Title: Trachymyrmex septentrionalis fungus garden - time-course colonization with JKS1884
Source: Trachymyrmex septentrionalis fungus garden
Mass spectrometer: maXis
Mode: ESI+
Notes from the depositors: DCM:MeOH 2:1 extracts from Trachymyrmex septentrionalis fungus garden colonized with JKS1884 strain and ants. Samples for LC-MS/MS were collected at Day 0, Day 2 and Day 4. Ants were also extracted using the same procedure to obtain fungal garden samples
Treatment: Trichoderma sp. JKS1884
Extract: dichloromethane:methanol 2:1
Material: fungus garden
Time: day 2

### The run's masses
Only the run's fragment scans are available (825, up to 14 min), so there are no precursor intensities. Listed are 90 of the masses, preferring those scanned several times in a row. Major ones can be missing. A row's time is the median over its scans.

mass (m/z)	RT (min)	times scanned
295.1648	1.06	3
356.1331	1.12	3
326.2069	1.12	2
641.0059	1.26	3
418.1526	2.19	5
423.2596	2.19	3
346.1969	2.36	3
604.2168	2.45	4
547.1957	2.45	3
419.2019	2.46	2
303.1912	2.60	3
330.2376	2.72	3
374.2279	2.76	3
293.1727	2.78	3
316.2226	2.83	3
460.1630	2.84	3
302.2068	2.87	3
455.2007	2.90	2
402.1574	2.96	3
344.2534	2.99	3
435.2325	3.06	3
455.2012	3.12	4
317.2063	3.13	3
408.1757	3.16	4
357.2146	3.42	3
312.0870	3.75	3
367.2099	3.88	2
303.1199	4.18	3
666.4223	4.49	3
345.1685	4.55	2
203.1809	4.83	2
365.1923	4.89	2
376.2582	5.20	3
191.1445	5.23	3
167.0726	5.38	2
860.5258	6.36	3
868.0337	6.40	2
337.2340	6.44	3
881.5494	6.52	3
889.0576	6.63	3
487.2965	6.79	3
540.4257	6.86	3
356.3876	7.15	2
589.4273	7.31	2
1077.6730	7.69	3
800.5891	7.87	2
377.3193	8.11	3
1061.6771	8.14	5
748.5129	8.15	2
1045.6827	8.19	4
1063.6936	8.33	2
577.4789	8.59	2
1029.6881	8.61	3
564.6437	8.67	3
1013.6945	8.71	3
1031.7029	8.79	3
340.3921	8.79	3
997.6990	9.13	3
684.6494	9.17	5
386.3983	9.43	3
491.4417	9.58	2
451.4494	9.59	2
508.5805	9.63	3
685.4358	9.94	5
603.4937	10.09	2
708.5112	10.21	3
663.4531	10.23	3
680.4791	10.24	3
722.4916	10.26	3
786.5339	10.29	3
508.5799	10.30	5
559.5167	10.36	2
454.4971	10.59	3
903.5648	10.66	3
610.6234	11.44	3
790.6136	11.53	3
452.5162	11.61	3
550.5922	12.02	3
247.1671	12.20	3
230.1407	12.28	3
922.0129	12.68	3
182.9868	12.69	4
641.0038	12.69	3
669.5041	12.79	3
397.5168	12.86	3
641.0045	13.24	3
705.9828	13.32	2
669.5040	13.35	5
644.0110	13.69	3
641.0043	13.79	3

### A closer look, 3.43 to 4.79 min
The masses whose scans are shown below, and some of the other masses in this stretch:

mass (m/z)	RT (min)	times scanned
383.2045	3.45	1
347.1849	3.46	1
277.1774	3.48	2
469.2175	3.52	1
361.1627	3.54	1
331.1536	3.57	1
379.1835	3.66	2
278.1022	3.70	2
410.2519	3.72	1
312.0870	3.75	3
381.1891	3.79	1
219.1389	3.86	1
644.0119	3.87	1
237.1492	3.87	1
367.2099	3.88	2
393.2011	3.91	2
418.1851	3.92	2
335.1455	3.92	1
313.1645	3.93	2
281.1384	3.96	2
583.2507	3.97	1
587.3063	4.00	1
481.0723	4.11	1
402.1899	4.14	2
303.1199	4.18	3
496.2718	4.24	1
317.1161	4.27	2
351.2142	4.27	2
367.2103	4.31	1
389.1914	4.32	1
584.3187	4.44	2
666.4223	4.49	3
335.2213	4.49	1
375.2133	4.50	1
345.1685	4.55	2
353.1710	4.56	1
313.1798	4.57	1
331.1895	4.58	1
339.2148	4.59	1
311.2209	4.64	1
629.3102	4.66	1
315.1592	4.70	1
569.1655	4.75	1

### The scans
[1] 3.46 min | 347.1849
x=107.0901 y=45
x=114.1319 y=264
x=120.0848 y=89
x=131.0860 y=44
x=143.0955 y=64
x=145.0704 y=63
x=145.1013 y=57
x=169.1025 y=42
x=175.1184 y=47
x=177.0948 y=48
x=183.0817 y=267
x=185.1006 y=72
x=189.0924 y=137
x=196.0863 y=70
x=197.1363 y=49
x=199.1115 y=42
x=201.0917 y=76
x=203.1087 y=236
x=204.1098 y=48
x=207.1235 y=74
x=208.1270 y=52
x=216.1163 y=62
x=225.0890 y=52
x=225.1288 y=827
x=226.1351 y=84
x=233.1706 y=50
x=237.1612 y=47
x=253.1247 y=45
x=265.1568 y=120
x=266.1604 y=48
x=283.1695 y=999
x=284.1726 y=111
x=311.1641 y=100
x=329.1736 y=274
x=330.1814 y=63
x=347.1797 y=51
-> Likely formula C20H26O5 ([M+H]+, ion C20H27O5+). (p = 0.91).
Annotated peaks:
  m/z 131.0860 C10H11+
  m/z 145.1013 C11H13+
  m/z 169.1025 C13H13+
  m/z 183.0817 C13H11O+
  m/z 189.0924 C12H13O2+
  m/z 199.1115 C14H15O+
  m/z 201.0917 C13H13O2+
  m/z 203.1087 C13H15O2+
  m/z 207.1235 C9H19O5+
  m/z 225.1288 C16H17O+
  m/z 253.1247 C17H17O2+
  m/z 283.1695 C19H23O2+
  m/z 311.1641 C20H23O3+

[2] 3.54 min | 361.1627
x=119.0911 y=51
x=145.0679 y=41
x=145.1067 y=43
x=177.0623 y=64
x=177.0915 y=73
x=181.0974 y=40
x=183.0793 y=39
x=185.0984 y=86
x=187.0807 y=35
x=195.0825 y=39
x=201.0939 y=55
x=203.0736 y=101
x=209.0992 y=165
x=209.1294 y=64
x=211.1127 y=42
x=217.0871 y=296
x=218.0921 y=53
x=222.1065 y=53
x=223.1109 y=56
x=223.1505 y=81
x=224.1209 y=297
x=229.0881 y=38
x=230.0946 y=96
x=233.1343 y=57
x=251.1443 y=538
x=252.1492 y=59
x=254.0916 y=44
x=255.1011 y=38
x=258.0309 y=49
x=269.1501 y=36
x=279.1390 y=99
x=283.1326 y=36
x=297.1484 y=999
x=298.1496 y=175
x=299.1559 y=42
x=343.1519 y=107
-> Likely formula C20H24O6 ([M+H]+, ion C20H25O6+). (p = 0.95).
Annotated peaks:
  m/z 177.0915 C11H13O2+
  m/z 211.1127 C15H15O+
  m/z 217.0871 C13H13O3+
  m/z 223.1505 C17H19+
  m/z 224.1209 C16H16O+•
  m/z 233.1343 C18H17+
  m/z 251.1443 C18H19O+
  m/z 279.1390 C19H19O2+
  m/z 297.1484 C19H21O3+

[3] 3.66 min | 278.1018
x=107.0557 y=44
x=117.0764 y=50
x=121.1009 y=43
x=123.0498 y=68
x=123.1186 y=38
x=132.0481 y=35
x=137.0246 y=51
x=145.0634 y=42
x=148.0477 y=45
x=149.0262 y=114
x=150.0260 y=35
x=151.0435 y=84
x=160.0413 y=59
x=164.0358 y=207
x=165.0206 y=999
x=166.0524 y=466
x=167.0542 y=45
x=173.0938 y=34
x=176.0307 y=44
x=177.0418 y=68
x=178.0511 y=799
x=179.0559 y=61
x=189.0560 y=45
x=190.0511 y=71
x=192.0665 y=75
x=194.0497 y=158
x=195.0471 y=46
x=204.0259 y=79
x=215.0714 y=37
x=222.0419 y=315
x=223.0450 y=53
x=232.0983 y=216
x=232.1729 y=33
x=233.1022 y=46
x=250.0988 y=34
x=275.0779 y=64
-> Ion formula C14H16NO5+; adduct and structure open. (p = 0.99).
Annotated peaks:
  m/z 121.1009 C9H13+
  m/z 137.0246 C7H5O3+
  m/z 164.0358 C8H6NO3+
  m/z 178.0511 C9H8NO3+
  m/z 189.0560 C11H9O3+
  m/z 190.0511 C10H8NO3+
  m/z 192.0665 C10H10NO3+
  m/z 222.0419 C10H8NO5+
  m/z 232.0983 C13H14NO3+

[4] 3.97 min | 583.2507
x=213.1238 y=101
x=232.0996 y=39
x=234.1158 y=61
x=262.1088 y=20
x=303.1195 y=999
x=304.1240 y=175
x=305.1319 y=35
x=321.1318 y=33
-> Ion formula C30H40NaO10+; adduct and structure open. (p = 0.98).
Annotated peaks:
  m/z 303.1195 C24H15+

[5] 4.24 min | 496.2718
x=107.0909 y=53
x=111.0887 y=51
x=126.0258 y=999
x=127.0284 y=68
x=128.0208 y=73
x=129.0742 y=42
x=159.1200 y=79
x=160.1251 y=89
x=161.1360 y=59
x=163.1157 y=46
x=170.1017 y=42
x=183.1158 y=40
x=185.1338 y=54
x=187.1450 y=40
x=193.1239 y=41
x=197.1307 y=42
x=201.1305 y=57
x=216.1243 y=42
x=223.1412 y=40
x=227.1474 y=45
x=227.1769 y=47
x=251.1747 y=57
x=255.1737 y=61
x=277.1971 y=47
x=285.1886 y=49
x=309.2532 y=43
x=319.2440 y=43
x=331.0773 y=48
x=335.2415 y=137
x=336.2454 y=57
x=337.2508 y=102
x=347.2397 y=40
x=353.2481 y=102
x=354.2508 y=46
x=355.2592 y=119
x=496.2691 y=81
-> Ion formula C26H42NO6S+; adduct and structure open. Much of the strong signal is not assigned to this ion.

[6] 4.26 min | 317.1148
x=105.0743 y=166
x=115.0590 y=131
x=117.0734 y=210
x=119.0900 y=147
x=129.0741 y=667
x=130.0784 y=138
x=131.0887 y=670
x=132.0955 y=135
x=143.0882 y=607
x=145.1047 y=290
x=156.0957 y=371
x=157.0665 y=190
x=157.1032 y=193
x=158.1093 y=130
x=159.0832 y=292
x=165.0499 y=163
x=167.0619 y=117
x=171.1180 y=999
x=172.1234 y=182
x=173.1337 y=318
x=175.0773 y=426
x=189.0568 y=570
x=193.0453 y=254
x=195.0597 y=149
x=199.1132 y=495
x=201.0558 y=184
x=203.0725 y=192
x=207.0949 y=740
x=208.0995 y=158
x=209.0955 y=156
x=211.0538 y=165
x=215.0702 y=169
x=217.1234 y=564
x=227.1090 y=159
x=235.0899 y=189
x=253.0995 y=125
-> Ion formula C15H22ClO5+; adduct and structure open. This scan alone may not settle the call.

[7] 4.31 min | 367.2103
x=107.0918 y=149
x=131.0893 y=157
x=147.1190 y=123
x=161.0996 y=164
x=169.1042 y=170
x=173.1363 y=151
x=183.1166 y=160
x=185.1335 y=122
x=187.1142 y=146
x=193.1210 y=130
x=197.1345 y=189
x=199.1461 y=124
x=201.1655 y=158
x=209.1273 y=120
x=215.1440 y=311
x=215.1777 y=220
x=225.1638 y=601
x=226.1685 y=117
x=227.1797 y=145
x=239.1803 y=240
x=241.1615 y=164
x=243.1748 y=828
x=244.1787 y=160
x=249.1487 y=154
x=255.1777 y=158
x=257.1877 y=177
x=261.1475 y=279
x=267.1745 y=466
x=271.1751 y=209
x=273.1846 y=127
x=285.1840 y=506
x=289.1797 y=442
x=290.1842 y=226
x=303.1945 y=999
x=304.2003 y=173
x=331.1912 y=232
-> Likely formula C20H30O6 ([M+H]+, ion C20H31O6+).

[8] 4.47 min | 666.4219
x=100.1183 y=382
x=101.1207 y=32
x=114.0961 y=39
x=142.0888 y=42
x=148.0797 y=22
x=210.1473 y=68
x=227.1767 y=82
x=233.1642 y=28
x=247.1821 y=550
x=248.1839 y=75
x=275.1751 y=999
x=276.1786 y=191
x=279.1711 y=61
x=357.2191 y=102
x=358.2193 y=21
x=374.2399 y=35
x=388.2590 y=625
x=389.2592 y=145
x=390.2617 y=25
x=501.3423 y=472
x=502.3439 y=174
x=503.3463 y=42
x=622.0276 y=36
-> Likely formula C37H55N5O6 ([M+H]+, ion C37H56N5O6+). (p = 0.81). Likely class: Carboxylic acids and derivatives.
Annotated peaks:
  m/z 210.1473 C7H20N3O4+
  m/z 227.1767 C12H23N2O2+
  m/z 247.1821 C15H23N2O+
  m/z 279.1711 C15H23N2O3+
  m/z 357.2191 C21H29N2O3+
  m/z 501.3423 C34H45O3+

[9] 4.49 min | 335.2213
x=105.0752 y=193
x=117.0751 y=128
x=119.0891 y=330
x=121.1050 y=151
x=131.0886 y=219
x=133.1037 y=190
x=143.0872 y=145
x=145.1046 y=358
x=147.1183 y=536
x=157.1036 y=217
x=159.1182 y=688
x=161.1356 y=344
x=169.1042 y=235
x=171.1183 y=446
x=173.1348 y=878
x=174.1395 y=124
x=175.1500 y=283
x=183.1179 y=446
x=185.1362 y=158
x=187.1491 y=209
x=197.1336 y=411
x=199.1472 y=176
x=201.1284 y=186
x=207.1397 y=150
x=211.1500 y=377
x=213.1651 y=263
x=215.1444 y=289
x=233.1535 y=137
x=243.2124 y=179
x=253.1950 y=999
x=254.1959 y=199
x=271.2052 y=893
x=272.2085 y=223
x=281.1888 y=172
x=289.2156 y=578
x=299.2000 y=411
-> Likely formula C20H30O4 ([M+H]+, ion C20H31O4+).

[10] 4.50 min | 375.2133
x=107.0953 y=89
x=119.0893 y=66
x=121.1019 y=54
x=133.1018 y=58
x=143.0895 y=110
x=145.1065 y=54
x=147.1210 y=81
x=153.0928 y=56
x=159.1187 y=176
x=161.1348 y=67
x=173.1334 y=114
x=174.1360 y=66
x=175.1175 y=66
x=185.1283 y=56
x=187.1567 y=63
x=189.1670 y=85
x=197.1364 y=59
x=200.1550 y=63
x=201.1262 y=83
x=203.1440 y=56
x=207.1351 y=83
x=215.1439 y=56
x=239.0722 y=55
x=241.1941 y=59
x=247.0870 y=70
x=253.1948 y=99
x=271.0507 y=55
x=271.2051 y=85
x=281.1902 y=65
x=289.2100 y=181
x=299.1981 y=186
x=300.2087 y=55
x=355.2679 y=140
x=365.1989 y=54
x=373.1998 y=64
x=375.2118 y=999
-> Low-mass fragments fit 173.1334 C13H17+, 159.1187 C12H15+, 153.0928 C9H13O2+, 133.1018 C10H13+, 121.1019 C9H13+.

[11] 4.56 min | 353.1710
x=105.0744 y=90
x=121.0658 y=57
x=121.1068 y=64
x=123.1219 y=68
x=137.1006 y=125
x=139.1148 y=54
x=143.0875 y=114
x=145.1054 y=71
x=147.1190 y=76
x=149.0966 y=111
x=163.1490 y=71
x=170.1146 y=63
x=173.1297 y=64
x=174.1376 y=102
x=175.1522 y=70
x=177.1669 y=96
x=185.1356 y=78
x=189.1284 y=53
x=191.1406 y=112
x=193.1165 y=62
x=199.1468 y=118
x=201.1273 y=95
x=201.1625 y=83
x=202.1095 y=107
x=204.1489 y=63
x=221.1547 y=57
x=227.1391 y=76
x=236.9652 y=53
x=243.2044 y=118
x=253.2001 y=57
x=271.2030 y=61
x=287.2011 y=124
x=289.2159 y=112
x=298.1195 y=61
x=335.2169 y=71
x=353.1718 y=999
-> Ion formula probably C20H26NaO4+. This scan alone may not settle the call.

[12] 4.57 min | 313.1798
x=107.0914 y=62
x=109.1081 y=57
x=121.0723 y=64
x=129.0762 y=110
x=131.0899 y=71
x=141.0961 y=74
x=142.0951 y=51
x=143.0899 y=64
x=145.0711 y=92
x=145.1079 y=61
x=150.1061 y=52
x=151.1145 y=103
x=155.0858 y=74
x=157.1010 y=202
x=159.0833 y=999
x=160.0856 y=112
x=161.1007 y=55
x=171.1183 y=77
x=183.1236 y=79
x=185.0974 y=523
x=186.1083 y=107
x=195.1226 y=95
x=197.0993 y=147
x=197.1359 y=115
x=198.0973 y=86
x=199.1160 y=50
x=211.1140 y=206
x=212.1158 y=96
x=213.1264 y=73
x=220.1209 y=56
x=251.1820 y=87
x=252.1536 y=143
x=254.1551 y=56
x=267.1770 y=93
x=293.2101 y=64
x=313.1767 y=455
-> Ion formula C20H25O3+; adduct and structure open. Much of the strong signal is not assigned to this ion.

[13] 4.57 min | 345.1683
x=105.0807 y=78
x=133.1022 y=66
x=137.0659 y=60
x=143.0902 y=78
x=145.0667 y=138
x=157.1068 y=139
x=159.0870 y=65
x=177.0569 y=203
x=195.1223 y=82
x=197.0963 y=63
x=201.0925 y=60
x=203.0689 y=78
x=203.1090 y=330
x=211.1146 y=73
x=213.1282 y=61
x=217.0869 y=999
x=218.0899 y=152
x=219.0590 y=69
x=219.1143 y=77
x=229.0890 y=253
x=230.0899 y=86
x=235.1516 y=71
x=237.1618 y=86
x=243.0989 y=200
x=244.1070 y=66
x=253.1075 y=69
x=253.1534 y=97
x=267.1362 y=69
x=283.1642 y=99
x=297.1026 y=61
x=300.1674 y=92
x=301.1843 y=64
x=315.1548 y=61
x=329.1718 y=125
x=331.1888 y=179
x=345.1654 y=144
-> Likely formula C20H24O5 ([M+H]+, ion C20H25O5+).

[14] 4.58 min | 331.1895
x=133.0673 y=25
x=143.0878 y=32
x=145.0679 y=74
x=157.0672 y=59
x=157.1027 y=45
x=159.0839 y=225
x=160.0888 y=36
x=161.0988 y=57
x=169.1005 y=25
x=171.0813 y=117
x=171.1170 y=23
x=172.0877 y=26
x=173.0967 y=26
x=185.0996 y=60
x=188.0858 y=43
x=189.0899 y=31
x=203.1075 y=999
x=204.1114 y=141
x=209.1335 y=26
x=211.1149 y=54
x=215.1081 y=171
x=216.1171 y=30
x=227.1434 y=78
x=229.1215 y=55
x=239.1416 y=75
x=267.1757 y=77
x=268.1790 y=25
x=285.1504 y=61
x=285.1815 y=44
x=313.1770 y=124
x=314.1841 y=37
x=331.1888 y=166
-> Likely formula C20H26O4 ([M+H]+, ion C20H27O4+). This scan alone may not settle the call. (p = 0.84).
Annotated peaks:
  m/z 157.1027 C12H13+
  m/z 171.0813 C12H11O+
  m/z 203.1075 C13H15O2+
  m/z 215.1081 C14H15O2+
  m/z 227.1434 C16H19O+
  m/z 267.1757 C19H23O+
  m/z 285.1504 C18H21O3+
  m/z 331.1888 C20H27O4+ precursor
Possible structures for C20H26O4 [M+H]+ (probability):
  15-Hydroxy-7-oxodehydroabietic acid, CC(C)(O)c1ccc2c(c1)C(=O)CC1C(C)(C(=O)O)CCCC21C: 46%
  CC(C)c1c(O)ccc2c1C(=O)CC1C(C)(C(=O)O)CCCC21C: 3%
  none of these: 51%

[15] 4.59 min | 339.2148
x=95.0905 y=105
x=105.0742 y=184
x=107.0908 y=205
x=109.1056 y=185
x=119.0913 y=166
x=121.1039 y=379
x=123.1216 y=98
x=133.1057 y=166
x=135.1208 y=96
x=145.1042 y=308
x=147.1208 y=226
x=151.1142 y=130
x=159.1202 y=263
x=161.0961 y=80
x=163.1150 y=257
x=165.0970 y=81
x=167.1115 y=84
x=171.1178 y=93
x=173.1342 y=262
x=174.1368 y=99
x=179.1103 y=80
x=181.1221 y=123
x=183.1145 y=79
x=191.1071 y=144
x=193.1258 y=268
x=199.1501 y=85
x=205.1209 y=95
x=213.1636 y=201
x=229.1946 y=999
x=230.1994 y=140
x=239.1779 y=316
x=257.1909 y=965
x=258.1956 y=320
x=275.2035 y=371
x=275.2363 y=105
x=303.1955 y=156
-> Ion formula C19H31O5+; adduct and structure open. This scan alone may not settle the call.

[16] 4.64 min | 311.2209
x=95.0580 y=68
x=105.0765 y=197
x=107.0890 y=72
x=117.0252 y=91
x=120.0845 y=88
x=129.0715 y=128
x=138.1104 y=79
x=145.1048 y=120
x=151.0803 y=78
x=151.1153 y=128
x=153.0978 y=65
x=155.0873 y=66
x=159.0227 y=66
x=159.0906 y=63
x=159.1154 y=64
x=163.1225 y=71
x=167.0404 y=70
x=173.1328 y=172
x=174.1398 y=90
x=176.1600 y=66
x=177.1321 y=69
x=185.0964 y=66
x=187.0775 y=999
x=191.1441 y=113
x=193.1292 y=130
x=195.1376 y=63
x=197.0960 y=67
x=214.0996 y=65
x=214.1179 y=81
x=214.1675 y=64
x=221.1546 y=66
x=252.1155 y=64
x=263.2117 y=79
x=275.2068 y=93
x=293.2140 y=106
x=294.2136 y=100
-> Ion formula probably C18H31O4+. Much of the strong signal is not assigned to this ion.

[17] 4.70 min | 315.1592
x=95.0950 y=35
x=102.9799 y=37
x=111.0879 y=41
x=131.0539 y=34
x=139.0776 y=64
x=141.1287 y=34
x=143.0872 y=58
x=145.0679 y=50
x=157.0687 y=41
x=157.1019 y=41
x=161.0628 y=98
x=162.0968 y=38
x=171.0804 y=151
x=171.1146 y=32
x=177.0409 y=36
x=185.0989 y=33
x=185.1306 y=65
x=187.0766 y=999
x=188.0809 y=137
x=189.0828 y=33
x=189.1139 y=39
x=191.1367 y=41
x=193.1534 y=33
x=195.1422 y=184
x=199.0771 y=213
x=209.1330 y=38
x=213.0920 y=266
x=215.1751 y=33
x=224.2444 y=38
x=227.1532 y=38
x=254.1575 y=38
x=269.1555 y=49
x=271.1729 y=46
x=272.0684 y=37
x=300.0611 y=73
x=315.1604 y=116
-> Likely formula C19H22O4 ([M+H]+, ion C19H23O4+). (p = 0.84).
Annotated peaks:
  m/z 143.0872 C11H11+
  m/z 157.1019 C12H13+
  m/z 171.0804 C12H11O+
  m/z 187.0766 C12H11O2+
  m/z 199.0771 C13H11O2+
  m/z 213.0920 C14H13O2+
  m/z 269.1555 C18H21O2+
  m/z 315.1604 C19H23O4+ precursor

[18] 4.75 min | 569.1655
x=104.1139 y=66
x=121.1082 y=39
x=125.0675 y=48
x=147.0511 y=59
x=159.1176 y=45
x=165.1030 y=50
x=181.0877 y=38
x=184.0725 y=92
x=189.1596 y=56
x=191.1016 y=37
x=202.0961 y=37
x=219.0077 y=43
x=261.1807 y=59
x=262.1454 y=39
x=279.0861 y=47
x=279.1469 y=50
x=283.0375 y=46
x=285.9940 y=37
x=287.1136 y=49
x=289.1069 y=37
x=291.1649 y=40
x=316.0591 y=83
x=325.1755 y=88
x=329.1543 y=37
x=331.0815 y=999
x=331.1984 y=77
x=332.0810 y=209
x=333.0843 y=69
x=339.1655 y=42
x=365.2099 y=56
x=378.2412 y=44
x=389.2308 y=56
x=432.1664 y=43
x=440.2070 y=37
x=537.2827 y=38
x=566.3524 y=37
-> Ion formula C29H29O12+; adduct and structure open. (p = 0.93).
Annotated peaks:
  m/z 159.1176 C12H15+
  m/z 279.0861 C14H15O6+
  m/z 287.1136 C13H19O7+
  m/z 331.0815 C17H15O7+

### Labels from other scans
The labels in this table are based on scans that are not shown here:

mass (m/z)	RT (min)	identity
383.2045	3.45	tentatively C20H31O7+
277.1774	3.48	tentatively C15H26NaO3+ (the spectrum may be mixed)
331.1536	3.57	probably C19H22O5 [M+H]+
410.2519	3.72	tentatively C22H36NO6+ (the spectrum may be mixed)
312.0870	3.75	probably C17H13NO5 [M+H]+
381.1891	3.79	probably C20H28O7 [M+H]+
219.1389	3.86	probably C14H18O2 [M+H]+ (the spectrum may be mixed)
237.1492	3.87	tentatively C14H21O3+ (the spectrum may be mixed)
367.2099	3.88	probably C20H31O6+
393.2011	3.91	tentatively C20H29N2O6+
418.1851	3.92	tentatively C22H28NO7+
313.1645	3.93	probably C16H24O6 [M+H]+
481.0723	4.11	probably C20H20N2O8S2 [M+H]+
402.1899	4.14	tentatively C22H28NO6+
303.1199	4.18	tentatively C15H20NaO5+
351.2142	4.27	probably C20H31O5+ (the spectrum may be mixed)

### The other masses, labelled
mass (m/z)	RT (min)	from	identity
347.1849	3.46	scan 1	probably C20H26O5 [M+H]+
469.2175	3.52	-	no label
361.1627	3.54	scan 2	probably C20H24O6 [M+H]+
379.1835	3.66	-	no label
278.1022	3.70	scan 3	C14H16NO5+
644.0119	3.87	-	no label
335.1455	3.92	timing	probably [M+Na]+ of the molecule that gives 313.1645 (C16H24O6)
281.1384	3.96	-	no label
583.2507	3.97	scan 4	C30H40NaO10+
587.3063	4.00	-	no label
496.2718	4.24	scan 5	probably C26H42NO6S+ (the spectrum may be mixed)
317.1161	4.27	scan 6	probably C15H22ClO5+
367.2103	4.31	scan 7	probably C20H30O6 [M+H]+
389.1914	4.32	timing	probably [M+Na]+ of the molecule that gives 367.2103 (C20H30O6)
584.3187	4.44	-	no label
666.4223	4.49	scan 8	probably C37H55N5O6 [M+H]+
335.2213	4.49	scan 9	probably C20H30O4 [M+H]+
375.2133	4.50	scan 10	no label
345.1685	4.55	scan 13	probably C20H24O5 [M+H]+
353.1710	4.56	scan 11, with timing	probably [M+Na]+ of the molecule that gives 331.1895 (C20H26O4)
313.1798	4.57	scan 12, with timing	probably [M+H-H2O]+ of the molecule that gives 331.1895 (C20H26O4)
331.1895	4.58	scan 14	probably C20H26O4 [M+H]+
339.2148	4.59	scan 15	probably C19H31O5+
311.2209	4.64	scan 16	tentatively C18H31O4+ (the spectrum may be mixed)
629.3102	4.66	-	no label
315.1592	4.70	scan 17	probably C19H22O4 [M+H]+
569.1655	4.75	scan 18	C29H29O12+

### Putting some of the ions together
- At 3.93 min, 2 masses probably come from one molecule, C16H24O6: 313.1645 [M+H]+ and 335.1455 [M+Na]+.
- At 4.31 min, 2 masses probably come from one molecule, C20H30O6: 367.2103 [M+H]+ and 389.1914 [M+Na]+.
- At 4.58 min, 3 masses probably come from one molecule, C20H26O4: 331.1895 [M+H]+, 353.1710 [M+Na]+ and 313.1798 [M+H-H2O]+.